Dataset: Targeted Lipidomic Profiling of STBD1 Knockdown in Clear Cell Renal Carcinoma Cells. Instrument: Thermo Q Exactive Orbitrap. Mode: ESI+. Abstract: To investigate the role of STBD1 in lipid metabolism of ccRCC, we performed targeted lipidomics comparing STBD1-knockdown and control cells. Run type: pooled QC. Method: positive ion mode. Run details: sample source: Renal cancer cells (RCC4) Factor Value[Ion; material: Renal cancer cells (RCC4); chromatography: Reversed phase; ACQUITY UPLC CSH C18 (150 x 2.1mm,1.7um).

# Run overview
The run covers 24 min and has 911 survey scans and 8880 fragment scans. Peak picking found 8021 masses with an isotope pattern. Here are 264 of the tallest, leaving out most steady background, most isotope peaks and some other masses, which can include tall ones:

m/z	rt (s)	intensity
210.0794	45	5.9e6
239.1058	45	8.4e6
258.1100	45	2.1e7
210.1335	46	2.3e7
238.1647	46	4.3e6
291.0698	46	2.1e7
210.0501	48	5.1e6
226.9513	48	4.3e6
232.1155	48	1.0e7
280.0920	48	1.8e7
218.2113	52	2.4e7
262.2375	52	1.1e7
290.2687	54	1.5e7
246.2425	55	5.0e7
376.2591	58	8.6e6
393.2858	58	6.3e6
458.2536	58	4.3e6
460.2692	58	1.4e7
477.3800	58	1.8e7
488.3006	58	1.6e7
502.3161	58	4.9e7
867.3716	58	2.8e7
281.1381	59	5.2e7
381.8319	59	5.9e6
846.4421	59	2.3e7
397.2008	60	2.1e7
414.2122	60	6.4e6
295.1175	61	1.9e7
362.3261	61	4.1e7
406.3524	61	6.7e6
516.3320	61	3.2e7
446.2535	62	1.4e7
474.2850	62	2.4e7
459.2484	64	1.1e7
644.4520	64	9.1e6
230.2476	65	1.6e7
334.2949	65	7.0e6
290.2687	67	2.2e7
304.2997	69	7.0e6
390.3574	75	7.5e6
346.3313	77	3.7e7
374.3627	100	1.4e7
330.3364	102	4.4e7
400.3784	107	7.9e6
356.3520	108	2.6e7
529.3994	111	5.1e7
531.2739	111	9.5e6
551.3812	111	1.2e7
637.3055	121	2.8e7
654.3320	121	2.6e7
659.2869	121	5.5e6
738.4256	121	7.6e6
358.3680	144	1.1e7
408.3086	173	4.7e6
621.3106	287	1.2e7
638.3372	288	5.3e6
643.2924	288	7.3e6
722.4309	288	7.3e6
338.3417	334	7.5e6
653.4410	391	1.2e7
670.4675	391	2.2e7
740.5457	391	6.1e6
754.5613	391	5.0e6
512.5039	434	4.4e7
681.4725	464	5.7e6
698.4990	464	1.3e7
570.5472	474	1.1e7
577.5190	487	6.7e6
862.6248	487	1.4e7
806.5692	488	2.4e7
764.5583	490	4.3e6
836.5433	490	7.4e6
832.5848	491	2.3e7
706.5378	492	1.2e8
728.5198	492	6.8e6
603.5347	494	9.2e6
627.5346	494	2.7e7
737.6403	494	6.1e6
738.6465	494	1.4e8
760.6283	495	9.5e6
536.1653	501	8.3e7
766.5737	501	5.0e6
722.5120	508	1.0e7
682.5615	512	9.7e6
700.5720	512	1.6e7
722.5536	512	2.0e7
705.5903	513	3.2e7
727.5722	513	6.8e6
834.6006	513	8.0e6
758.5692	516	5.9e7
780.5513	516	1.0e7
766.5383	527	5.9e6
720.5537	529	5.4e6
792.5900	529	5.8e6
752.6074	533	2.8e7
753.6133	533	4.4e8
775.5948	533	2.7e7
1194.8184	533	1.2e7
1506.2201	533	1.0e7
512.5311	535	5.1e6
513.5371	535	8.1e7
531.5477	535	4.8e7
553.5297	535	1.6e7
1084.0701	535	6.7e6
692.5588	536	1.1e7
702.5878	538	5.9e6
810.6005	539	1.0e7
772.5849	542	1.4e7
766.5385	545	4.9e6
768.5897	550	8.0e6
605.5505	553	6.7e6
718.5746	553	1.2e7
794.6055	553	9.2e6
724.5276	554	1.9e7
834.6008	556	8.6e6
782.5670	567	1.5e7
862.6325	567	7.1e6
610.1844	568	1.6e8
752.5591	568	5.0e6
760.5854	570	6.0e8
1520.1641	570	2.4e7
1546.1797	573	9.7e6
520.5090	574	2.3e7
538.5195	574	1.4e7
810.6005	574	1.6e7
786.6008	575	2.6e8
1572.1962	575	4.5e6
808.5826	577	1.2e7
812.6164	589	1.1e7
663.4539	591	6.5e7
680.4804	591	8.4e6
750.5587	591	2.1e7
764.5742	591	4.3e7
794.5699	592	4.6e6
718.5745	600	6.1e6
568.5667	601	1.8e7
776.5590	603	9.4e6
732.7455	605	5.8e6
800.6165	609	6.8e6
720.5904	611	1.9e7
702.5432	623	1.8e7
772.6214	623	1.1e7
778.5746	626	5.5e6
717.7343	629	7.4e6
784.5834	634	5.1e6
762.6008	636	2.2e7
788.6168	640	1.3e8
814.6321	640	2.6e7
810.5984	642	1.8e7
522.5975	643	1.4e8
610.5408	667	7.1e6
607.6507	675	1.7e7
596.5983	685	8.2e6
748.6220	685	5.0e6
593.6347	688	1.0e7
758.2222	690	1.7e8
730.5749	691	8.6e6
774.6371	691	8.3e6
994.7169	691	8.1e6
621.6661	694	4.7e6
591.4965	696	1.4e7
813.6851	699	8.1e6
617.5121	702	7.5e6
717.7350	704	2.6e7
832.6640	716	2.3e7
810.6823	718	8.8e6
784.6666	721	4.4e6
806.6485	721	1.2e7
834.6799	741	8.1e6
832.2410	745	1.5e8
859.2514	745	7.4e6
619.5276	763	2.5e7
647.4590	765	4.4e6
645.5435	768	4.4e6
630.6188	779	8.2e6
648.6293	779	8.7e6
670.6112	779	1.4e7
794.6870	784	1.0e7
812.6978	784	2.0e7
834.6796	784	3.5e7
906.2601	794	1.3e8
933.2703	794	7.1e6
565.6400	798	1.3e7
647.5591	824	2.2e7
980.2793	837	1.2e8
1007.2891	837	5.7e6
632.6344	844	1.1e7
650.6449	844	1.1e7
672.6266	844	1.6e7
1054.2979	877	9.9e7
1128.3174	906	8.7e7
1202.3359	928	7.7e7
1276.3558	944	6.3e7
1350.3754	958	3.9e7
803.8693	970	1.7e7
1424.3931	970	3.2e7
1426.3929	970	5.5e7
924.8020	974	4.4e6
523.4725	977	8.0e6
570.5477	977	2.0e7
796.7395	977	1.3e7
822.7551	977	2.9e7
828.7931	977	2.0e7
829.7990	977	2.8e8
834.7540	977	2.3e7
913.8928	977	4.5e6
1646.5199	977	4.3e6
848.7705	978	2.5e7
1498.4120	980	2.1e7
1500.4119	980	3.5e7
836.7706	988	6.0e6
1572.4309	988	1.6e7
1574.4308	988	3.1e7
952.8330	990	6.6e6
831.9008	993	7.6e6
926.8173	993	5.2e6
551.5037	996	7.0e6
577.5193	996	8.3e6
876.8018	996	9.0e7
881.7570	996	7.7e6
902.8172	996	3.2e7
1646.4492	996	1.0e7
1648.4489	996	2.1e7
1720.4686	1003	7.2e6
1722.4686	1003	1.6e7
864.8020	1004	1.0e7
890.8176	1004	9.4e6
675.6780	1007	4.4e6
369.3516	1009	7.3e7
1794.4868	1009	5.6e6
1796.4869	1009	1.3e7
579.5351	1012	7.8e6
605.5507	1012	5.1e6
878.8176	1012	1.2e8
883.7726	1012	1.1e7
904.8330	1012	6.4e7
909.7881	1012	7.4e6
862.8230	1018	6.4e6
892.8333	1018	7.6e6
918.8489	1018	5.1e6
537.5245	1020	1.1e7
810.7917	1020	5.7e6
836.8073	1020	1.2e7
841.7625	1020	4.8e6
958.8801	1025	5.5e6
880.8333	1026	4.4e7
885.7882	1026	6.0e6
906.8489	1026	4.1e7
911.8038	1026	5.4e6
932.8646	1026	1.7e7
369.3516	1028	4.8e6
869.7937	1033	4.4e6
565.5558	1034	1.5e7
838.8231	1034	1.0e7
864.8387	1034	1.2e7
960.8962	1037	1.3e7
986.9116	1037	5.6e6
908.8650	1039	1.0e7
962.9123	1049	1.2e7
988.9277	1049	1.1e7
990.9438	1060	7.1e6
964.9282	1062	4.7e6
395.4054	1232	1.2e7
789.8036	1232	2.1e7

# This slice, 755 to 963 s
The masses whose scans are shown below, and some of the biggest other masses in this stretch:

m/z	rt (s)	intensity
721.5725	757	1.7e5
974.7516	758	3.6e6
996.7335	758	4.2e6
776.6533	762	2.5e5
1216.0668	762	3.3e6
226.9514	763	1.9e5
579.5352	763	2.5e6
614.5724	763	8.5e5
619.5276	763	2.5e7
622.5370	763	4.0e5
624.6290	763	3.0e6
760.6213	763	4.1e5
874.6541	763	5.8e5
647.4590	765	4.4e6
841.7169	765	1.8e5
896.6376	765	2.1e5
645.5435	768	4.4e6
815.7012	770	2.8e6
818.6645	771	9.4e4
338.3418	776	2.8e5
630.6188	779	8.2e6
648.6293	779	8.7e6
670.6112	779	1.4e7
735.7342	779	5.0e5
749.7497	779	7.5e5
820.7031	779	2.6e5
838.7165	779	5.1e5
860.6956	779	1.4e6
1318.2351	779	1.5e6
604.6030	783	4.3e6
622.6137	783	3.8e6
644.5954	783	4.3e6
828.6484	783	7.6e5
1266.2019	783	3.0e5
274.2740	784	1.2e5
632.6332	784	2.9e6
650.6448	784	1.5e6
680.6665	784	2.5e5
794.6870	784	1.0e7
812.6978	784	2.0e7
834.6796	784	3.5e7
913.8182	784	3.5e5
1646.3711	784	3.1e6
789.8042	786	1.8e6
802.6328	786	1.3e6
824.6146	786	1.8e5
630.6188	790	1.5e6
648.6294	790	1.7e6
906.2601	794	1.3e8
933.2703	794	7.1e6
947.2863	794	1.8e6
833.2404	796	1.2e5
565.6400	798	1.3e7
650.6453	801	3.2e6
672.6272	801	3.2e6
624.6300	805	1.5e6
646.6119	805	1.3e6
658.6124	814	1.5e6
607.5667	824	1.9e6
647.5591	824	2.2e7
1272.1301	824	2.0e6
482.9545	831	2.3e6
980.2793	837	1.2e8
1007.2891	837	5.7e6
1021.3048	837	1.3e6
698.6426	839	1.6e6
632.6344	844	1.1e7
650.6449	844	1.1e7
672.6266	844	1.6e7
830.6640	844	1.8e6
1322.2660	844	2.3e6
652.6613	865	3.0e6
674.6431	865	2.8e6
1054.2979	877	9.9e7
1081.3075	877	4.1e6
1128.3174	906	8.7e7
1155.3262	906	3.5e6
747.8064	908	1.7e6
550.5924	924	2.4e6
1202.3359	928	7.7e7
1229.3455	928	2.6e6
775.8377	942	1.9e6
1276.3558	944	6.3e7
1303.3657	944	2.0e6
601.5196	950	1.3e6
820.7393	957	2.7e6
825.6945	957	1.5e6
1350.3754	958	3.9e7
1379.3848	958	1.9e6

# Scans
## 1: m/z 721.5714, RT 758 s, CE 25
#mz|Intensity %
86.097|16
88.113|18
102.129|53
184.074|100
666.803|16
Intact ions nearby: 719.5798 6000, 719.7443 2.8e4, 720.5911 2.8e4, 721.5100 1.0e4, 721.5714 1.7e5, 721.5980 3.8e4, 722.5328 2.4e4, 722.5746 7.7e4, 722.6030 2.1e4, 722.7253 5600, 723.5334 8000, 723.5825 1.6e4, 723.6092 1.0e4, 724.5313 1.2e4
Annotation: Fragments with one fitting formula: 102.129 C6H16N+, 88.113 C5H14N+, 86.097 C5H12N+. No formula scored well. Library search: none.

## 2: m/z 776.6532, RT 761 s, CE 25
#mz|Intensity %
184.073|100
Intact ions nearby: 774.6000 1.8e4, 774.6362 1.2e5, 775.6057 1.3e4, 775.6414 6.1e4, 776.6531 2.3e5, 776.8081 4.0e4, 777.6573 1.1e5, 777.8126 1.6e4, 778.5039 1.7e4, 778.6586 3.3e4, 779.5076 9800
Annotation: Ion C44H91NO7P+, likely [M+H]+ of C44H90NO7P; structure open. (p = 0.99).
Peaks:
- 184.073 = C5H15NO4P+

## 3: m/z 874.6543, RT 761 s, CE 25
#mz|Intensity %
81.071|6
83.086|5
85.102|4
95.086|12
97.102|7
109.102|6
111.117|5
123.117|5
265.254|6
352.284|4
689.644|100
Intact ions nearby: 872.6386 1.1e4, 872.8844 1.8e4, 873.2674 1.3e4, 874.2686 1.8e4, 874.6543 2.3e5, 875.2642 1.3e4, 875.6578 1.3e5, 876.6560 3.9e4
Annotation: Fragments are those of a phosphatidylserine. Mass fits PS 42:1, C48H92NO10P, as [M+H]+. Sum composition; the individual chains are not resolved.
Peaks:
- 81.071 = C6H9+
- 83.086 = C6H11+
- 85.102 = C6H13+
- 95.086 = C7H11+
- 97.102 = C7H13+
- 109.102 = C8H13+
- 111.117 = C8H15+
- 123.117 = C9H15+
- 265.254 = C18H33O+

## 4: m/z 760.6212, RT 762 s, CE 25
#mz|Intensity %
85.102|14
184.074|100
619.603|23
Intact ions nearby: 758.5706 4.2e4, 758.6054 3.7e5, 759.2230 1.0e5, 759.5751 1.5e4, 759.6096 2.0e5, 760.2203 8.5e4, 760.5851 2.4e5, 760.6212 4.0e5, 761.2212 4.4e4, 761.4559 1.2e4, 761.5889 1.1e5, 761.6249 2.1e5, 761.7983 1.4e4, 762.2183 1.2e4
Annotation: Composition C43H87NO7P+; not identified further. (p = 1.00).
Peaks:
- 85.102 = C6H13+
- 184.074 = C5H15NO4P+

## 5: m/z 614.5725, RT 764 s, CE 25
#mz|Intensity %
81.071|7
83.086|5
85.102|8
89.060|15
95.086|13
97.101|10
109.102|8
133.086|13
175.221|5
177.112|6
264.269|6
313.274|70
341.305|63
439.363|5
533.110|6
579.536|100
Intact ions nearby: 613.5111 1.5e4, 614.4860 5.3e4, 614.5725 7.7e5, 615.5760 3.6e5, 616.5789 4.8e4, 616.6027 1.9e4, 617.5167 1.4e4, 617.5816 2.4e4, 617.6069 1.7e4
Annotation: DG 16:0_18:0, C37H72O5, [M+NH4]+; diacylglycerol by its class-specific fragments. The spectrum gives chain length, not branching or attachment site.
Peaks:
- 81.071 = C6H9+
- 83.086 = C6H11+
- 85.102 = C6H13+
- 95.086 = C7H11+
- 97.101 = C7H13+
- 109.102 = C8H13+
- 264.269 = C18H34N+
- 579.536 = C37H71O4+

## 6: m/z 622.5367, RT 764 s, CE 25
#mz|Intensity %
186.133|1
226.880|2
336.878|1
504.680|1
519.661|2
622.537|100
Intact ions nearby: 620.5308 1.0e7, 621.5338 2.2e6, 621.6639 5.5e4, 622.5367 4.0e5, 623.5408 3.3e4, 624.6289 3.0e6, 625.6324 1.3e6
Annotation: Likely inorganic or metal-containing ion. (p = 0.65)

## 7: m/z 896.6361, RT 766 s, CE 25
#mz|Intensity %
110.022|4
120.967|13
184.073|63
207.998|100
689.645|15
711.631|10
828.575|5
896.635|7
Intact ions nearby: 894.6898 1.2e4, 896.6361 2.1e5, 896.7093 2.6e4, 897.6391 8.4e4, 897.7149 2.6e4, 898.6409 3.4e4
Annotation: Elutes with scan 3, and the two masses fit one molecule, C48H92NO10P, as [M+H]+ there and [M+Na]+ here. Lipid PS 42:1 (C48H92NO10P, [M+Na]+); chains and positions are not fixed. (p = 0.98).
Peaks:
- 110.022 = C3H5NNaO2+
- 207.998 = C3H8NNaO6P+
- 689.645 = C43H86NaO4+
- 828.575 = C43H84NNaO10P+
- 896.635 = precursor

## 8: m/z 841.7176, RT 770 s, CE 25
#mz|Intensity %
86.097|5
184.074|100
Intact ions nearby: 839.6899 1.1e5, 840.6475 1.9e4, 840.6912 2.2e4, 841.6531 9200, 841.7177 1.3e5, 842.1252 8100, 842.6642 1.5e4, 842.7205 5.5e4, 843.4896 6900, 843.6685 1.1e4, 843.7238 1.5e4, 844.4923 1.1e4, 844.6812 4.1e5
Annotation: Lipid SM 44:2;O2 (C49H97N2O6P, [M+H]+); chains and positions are not fixed. (p = 0.95).
Peaks:
- 86.097 = C5H12N+
- 184.074 = C5H15NO4P+

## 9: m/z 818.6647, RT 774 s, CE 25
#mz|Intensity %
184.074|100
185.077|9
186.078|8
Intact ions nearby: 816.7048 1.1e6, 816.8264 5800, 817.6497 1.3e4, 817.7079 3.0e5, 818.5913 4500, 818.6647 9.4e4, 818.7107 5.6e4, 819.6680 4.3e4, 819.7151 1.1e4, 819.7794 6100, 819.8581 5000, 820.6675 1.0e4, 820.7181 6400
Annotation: Fragments are those of a phosphatidylcholine. Mass fits PC 38:0, C46H92NO8P, as [M+H]+.
Peaks:
- 184.074 = C5H15NO4P+

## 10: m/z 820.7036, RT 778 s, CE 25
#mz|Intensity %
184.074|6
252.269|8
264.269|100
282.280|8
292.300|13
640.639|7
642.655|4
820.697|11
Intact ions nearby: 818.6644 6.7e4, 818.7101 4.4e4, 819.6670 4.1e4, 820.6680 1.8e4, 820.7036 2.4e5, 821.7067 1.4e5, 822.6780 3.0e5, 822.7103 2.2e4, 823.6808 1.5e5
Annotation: Composition C50H94NO7+; not identified further.

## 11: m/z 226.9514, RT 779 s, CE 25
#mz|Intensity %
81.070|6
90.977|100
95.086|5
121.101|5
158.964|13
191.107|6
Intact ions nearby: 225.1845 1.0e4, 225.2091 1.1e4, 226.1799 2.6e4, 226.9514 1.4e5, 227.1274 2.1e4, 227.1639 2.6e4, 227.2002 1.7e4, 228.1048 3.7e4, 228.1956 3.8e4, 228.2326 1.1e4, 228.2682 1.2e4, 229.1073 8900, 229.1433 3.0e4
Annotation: Likely salt cluster ion. (p = 0.97)

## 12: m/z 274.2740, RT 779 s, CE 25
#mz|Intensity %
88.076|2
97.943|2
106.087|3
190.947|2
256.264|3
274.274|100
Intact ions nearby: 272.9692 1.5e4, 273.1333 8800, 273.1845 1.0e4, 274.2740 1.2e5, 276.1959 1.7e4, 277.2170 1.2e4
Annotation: Tentatively Lauryldiethanolamine, CCCCCCCCCCCCN(CCO)CCO or a related isomer (C16H35NO2, [M+H]+). (p = 0.63).
Peaks:
- 88.076 = C4H10NO+
- 106.087 = C4H12NO2+
- 256.264 = C16H34NO+
- 274.274 = precursor

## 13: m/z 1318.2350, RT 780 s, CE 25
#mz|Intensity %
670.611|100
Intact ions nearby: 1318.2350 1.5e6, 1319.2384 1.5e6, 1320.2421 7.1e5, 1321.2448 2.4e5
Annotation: Composition C84H162N2NaO6+; not identified further. This ion alone may not settle the call. Much of the strong signal is not assigned to this ion.

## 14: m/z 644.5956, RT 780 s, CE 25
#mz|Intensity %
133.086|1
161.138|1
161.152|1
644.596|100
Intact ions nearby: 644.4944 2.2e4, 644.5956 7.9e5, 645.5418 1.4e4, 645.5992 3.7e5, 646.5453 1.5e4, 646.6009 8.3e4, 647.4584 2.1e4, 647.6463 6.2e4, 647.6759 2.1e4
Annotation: Composition C40H79NNaO3+; not identified further. This ion alone may not settle the call.

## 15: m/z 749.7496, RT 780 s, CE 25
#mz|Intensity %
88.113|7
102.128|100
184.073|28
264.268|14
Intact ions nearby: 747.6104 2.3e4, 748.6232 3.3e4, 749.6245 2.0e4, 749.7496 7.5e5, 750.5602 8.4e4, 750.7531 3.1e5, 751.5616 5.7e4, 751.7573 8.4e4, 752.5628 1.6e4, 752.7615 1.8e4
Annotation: Fragments with one fitting formula: 102.128 C6H16N+, 88.113 C5H14N+. Tentative formulas, best first: C48H97N2O3+, score 0.44. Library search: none.

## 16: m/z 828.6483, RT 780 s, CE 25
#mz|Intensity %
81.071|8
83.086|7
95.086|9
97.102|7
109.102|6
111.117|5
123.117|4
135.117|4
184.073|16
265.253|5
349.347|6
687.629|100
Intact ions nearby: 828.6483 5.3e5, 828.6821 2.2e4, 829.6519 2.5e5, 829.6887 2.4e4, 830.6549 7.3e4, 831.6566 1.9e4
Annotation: Composition C47H91NO8P+; not identified further.

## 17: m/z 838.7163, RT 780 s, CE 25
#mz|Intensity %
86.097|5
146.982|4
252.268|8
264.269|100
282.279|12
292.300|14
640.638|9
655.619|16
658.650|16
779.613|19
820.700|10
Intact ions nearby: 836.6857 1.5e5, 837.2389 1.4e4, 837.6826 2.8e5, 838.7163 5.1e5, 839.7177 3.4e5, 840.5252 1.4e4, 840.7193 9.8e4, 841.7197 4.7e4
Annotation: [M+H]+ of HexCer 18:1;O2/26:1, C50H95NO8 (rule-based lipid annotation).

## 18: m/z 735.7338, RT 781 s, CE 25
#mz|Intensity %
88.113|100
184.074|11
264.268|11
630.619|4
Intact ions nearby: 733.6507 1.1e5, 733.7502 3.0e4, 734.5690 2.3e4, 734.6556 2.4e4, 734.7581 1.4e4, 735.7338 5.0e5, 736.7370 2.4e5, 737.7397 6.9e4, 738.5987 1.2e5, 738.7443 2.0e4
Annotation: Fragments with one fitting formula: 88.113 C5H14N+. Tentative formulas, best first: C47H95N2O3+, score 0.60. The first would be C47H94N2O3 as [M+H]+. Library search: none.

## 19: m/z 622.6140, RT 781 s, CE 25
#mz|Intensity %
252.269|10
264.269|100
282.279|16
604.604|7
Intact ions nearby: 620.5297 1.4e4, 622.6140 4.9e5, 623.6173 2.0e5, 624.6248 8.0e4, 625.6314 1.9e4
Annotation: Elutes with scan 14, and the two masses fit one molecule, C40H79NO3, as [M+Na]+ there and [M+H]+ here. ceramide; Cer 18:1;O2/22:0; C40H79NO3; [M+H]+. Double-bond positions are not determined.
Peaks:
- 604.604 = C40H78NO2+

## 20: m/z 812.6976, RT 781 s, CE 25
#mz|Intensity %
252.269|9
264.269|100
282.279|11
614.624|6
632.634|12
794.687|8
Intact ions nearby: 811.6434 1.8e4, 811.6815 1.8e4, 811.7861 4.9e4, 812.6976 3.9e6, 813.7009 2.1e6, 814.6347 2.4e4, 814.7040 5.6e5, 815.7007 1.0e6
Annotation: Level 3: HexCer 18:1;O2/24:0 | C48H93NO8 | [M+H]+.

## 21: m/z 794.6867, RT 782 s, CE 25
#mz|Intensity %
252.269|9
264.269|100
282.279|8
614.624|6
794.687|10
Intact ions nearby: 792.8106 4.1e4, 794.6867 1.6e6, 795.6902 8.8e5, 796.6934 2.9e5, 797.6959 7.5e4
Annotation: Appears at about the same time as scan 20, and the two masses fit one molecule, C48H93NO8, as [M+H]+ there and [M+H-H2O]+ here. The ion is then C48H92NO7+.

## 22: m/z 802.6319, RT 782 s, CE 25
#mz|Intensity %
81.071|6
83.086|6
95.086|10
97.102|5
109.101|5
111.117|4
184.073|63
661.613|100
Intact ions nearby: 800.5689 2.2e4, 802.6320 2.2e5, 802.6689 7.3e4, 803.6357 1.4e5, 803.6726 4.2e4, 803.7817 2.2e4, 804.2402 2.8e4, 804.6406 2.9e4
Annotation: Composition C45H89NO8P+; not identified further.

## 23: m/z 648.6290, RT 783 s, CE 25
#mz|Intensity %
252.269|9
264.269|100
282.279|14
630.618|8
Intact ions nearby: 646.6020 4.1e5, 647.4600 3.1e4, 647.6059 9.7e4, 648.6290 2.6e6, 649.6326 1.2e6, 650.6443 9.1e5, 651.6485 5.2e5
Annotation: Fragments are those of a ceramide. Mass fits Cer 18:1;O2/24:1, C42H81NO3, as [M+H]+. Double-bond positions are not determined.

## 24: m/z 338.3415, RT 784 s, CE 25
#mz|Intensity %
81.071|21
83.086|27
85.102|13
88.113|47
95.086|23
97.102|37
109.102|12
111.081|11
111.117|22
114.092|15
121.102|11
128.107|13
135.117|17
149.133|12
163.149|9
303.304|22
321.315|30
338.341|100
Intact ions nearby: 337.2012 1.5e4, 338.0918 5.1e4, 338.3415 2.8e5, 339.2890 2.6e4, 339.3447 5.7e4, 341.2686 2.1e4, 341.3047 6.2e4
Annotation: Fragments with one fitting formula: 135.117 C10H15+, 128.107 C7H14NO+, 121.102 C9H13+, 114.092 C6H12NO+, 111.117 C8H15+, 111.081 C7H11O+, 109.102 C8H13+, 97.102 C7H13+, 95.086 C7H11+, 88.113 C5H14N+, 85.102 C6H13+, 83.086 C6H11+, 81.071 C6H9+. No formula scored well. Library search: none.

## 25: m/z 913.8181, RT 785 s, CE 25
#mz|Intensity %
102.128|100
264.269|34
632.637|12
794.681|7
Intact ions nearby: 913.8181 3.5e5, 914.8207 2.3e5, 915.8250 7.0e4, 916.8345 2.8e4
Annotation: Ion C54H109N2O8+, likely [M+NH4]+ of C54H105NO8; structure open. (p = 0.76).
Peaks:
- 102.128 = C6H16N+
- 632.637 = C42H82NO2+

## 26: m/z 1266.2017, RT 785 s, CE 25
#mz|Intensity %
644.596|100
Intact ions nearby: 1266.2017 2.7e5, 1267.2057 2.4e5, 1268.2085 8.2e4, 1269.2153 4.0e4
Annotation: Appears at about the same time as scan 19, and together they fit one molecule, C40H79NO3, as [M+H]+ there and [2M+Na]+ here. The ion is then C80H158N2NaO6+.

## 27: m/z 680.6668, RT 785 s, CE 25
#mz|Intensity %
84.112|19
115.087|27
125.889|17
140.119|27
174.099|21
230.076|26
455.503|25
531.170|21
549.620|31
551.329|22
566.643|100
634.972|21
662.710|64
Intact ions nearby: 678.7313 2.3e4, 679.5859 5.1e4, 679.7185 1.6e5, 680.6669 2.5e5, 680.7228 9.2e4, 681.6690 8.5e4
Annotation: Fragments with one fitting formula: 140.119 C7H14N3+, 115.087 C5H11N2O+. No formula scored well. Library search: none.

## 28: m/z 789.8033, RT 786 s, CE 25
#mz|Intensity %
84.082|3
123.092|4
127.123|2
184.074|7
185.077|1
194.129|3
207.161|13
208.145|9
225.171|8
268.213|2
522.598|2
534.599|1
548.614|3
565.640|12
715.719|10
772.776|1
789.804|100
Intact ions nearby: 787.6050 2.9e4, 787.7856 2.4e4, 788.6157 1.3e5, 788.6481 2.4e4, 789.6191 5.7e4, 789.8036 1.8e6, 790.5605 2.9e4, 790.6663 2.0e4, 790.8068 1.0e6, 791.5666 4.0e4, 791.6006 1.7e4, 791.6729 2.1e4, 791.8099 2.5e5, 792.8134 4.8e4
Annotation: Fragments with one fitting formula: 127.123 C7H15N2+, 123.092 C7H11N2+, 84.082 C5H10N+. Often a marker: 84.082 (lysine or pipecolate immonium); isomers are possible. No formula scored well. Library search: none.

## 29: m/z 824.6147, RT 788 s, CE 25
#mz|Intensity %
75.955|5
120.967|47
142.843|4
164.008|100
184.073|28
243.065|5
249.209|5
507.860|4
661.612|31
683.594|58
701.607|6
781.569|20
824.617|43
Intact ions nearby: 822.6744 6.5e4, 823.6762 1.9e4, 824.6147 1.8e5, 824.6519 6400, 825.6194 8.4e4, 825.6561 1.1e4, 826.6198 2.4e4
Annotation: Composition C45H88NNaO8P+; not identified further. This ion alone may not settle the call. (p = 0.98).
Peaks:
- 164.008 = C2H8NNaO4P+
- 661.612 = C41H82NaO4+
- 701.607 = C43H82NaO5+
- 824.617 = precursor

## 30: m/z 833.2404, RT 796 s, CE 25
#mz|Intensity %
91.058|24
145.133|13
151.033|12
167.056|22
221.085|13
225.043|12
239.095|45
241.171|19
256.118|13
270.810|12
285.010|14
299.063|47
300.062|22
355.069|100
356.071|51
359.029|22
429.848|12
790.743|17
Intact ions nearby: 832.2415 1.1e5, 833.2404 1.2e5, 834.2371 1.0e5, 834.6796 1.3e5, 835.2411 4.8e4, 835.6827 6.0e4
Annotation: Likely siloxane background ion. (p = 0.95)

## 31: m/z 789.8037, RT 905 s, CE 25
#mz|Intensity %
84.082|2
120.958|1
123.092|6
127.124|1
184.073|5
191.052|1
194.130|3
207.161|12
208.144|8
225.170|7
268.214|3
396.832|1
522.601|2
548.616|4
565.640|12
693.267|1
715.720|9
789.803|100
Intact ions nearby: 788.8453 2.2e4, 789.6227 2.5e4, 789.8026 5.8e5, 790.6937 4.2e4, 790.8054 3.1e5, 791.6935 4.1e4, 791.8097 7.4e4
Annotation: Fragments with one fitting formula: 127.124 C7H15N2+, 123.092 C7H11N2+, 84.082 C5H10N+. Often a marker: 84.082 (lysine or pipecolate immonium); isomers are possible. No formula scored well. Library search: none.

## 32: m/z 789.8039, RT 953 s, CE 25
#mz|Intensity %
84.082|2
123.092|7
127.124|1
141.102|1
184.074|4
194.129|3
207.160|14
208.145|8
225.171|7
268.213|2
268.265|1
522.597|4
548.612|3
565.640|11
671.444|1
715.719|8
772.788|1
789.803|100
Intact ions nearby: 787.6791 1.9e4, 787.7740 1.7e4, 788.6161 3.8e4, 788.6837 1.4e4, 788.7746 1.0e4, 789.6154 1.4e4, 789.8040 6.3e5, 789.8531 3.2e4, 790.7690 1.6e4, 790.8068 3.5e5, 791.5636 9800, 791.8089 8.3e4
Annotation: Fragments with one fitting formula: 127.124 C7H15N2+, 123.092 C7H11N2+, 84.082 C5H10N+. Often a marker: 84.082 (lysine or pipecolate immonium); isomers are possible. No formula scored well. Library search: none.

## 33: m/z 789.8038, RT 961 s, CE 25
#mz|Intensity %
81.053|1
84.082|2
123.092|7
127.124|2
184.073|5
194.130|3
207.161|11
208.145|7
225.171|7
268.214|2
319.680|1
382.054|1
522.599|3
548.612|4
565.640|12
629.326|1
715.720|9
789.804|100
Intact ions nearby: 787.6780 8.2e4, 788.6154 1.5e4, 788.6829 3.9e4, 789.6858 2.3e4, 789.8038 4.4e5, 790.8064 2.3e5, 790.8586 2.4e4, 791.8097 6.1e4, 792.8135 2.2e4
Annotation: Fragments with one fitting formula: 127.124 C7H15N2+, 123.092 C7H11N2+, 84.082 C5H10N+. Often a marker: 84.082 (lysine or pipecolate immonium); isomers are possible. No formula scored well. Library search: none.

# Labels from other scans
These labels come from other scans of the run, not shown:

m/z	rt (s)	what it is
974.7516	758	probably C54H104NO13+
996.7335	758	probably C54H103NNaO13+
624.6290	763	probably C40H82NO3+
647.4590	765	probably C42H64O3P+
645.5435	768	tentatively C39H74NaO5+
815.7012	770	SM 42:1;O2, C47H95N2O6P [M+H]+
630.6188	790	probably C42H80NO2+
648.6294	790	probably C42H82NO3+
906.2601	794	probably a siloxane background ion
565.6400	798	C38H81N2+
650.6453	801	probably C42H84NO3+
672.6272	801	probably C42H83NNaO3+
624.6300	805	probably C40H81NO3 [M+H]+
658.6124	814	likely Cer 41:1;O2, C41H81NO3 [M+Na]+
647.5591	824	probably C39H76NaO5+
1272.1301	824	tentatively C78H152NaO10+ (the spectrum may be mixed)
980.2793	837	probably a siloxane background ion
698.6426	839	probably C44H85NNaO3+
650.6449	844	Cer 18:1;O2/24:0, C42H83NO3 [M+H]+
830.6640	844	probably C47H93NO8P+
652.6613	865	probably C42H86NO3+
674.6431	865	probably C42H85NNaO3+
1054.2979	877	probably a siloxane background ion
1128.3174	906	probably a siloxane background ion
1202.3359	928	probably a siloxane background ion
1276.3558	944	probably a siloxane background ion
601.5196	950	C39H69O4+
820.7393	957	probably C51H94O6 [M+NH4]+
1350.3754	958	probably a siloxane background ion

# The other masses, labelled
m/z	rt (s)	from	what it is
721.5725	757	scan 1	not assigned
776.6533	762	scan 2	probably C44H90NO7P [M+H]+
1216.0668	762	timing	probably [2M+Na]+ of the molecule that gives 614.5724 (DG 16:0_18:0)
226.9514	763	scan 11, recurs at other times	probably a salt cluster ion (perhaps background, or a peak's tail)
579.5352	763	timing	probably [M+H-H2O]+ of the molecule that gives 614.5724 (DG 16:0_18:0)
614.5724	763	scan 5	DG 16:0_18:0, C37H72O5 [M+NH4]+
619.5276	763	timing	probably [M+Na]+ of the molecule that gives 614.5724 (DG 16:0_18:0)
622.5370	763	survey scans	probably an isotope peak of 619.5276
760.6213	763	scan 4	C43H87NO7P+
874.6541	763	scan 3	PS 42:1, C48H92NO10P [M+H]+
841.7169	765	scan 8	SM 44:2;O2, C49H97N2O6P [M+H]+
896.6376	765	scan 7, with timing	probably [M+Na]+ of the molecule that gives 874.6541 (PS 42:1)
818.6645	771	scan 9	PC 38:0, C46H92NO8P [M+H]+
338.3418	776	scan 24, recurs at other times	not assigned (perhaps background, or a peak's tail)
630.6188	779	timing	probably [M+H-H2O]+ of the molecule that gives 648.6293 (Cer 18:1;O2/24:1)
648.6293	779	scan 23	Cer 18:1;O2/24:1, C42H81NO3 [M+H]+
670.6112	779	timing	probably [M+Na]+ of the molecule that gives 648.6293 (Cer 18:1;O2/24:1)
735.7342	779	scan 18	not assigned
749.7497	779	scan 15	not assigned
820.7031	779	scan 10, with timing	probably [M+H-H2O]+ of the molecule that gives 838.7165 (HexCer 18:1;O2/26:1)
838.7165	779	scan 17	HexCer 18:1;O2/26:1, C50H95NO8 [M+H]+
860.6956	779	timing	probably [M+Na]+ of the molecule that gives 838.7165 (HexCer 18:1;O2/26:1)
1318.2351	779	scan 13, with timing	probably [2M+Na]+ of the molecule that gives 648.6293 (Cer 18:1;O2/24:1)
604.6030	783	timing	probably [M+H-H2O]+ of the molecule that gives 622.6137 (Cer 18:1;O2/22:0)
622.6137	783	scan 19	Cer 18:1;O2/22:0, C40H79NO3 [M+H]+
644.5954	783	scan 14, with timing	probably [M+Na]+ of the molecule that gives 622.6137 (Cer 18:1;O2/22:0)
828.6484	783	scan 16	probably C47H91NO8P+
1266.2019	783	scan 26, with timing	probably [2M+Na]+ of the molecule that gives 622.6137 (Cer 18:1;O2/22:0)
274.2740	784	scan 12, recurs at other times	tentatively Lauryldiethanolamine or an isomer, C16H35NO2 [M+H]+, usually a lab contaminant (perhaps background, or a peak's tail)
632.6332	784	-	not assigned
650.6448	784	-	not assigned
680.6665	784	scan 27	not assigned
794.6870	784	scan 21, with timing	probably [M+H-H2O]+ of the molecule that gives 812.6978 (HexCer 18:1;O2/24:0)
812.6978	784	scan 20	HexCer 18:1;O2/24:0, C48H93NO8 [M+H]+
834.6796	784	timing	probably [M+Na]+ of the molecule that gives 812.6978 (HexCer 18:1;O2/24:0)
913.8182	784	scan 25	probably C54H105NO8 [M+NH4]+
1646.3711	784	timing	probably [2M+Na]+ of the molecule that gives 812.6978 (HexCer 18:1;O2/24:0)
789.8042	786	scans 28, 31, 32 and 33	not assigned
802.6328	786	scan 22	probably C45H89NO8P+
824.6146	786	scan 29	probably C45H88NNaO8P+
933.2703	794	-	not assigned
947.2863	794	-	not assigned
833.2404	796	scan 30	probably a siloxane background ion
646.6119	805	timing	probably [M+Na]+ of the molecule that gives 624.6300 (C40H81NO3)
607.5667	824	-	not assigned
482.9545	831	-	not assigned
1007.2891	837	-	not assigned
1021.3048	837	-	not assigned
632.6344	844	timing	probably [M+H-H2O]+ of the molecule that gives 650.6449 (Cer 18:1;O2/24:0)
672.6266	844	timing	probably [M+Na]+ of the molecule that gives 650.6449 (Cer 18:1;O2/24:0)
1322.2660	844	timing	probably [2M+Na]+ of the molecule that gives 650.6449 (Cer 18:1;O2/24:0)
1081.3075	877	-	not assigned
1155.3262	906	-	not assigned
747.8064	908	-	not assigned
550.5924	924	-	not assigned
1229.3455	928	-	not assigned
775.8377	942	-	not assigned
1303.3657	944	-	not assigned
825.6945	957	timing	probably [M+Na]+ of the molecule that gives 820.7393 (C51H94O6)
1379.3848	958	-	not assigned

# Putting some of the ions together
- At 763 s, 4 masses probably come from one molecule, DG 16:0_18:0 (C37H72O5): 614.5724 [M+NH4]+, 619.5276 [M+Na]+, 579.5352 [M+H-H2O]+ and 1216.0668 [2M+Na]+.
- At 763 s, 2 masses probably come from one molecule, PS 42:1 (C48H92NO10P): 874.6541 [M+H]+ and 896.6376 [M+Na]+.
- At 779 s, 4 masses probably come from one molecule, Cer 18:1;O2/24:1 (C42H81NO3): 648.6293 [M+H]+, 670.6112 [M+Na]+, 630.6188 [M+H-H2O]+ and 1318.2351 [2M+Na]+.
- At 779 s, 3 masses probably come from one molecule, HexCer 18:1;O2/26:1 (C50H95NO8): 838.7165 [M+H]+, 860.6956 [M+Na]+ and 820.7031 [M+H-H2O]+.
- At 783 s, 4 masses probably come from one molecule, Cer 18:1;O2/22:0 (C40H79NO3): 622.6137 [M+H]+, 644.5954 [M+Na]+, 604.6030 [M+H-H2O]+ and 1266.2019 [2M+Na]+.
- At 784 s, 4 masses probably come from one molecule, HexCer 18:1;O2/24:0 (C48H93NO8): 812.6978 [M+H]+, 834.6796 [M+Na]+, 794.6870 [M+H-H2O]+ and 1646.3711 [2M+Na]+.
- At 805 s, 2 masses probably come from one molecule, C40H81NO3: 624.6300 [M+H]+ and 646.6119 [M+Na]+.
- At 844 s, 4 masses probably come from one molecule, Cer 18:1;O2/24:0 (C42H83NO3): 650.6449 [M+H]+, 672.6266 [M+Na]+, 632.6344 [M+H-H2O]+ and 1322.2660 [2M+Na]+.
- At 957 s, 2 masses probably come from one molecule, C51H94O6: 820.7393 [M+NH4]+ and 825.6945 [M+Na]+.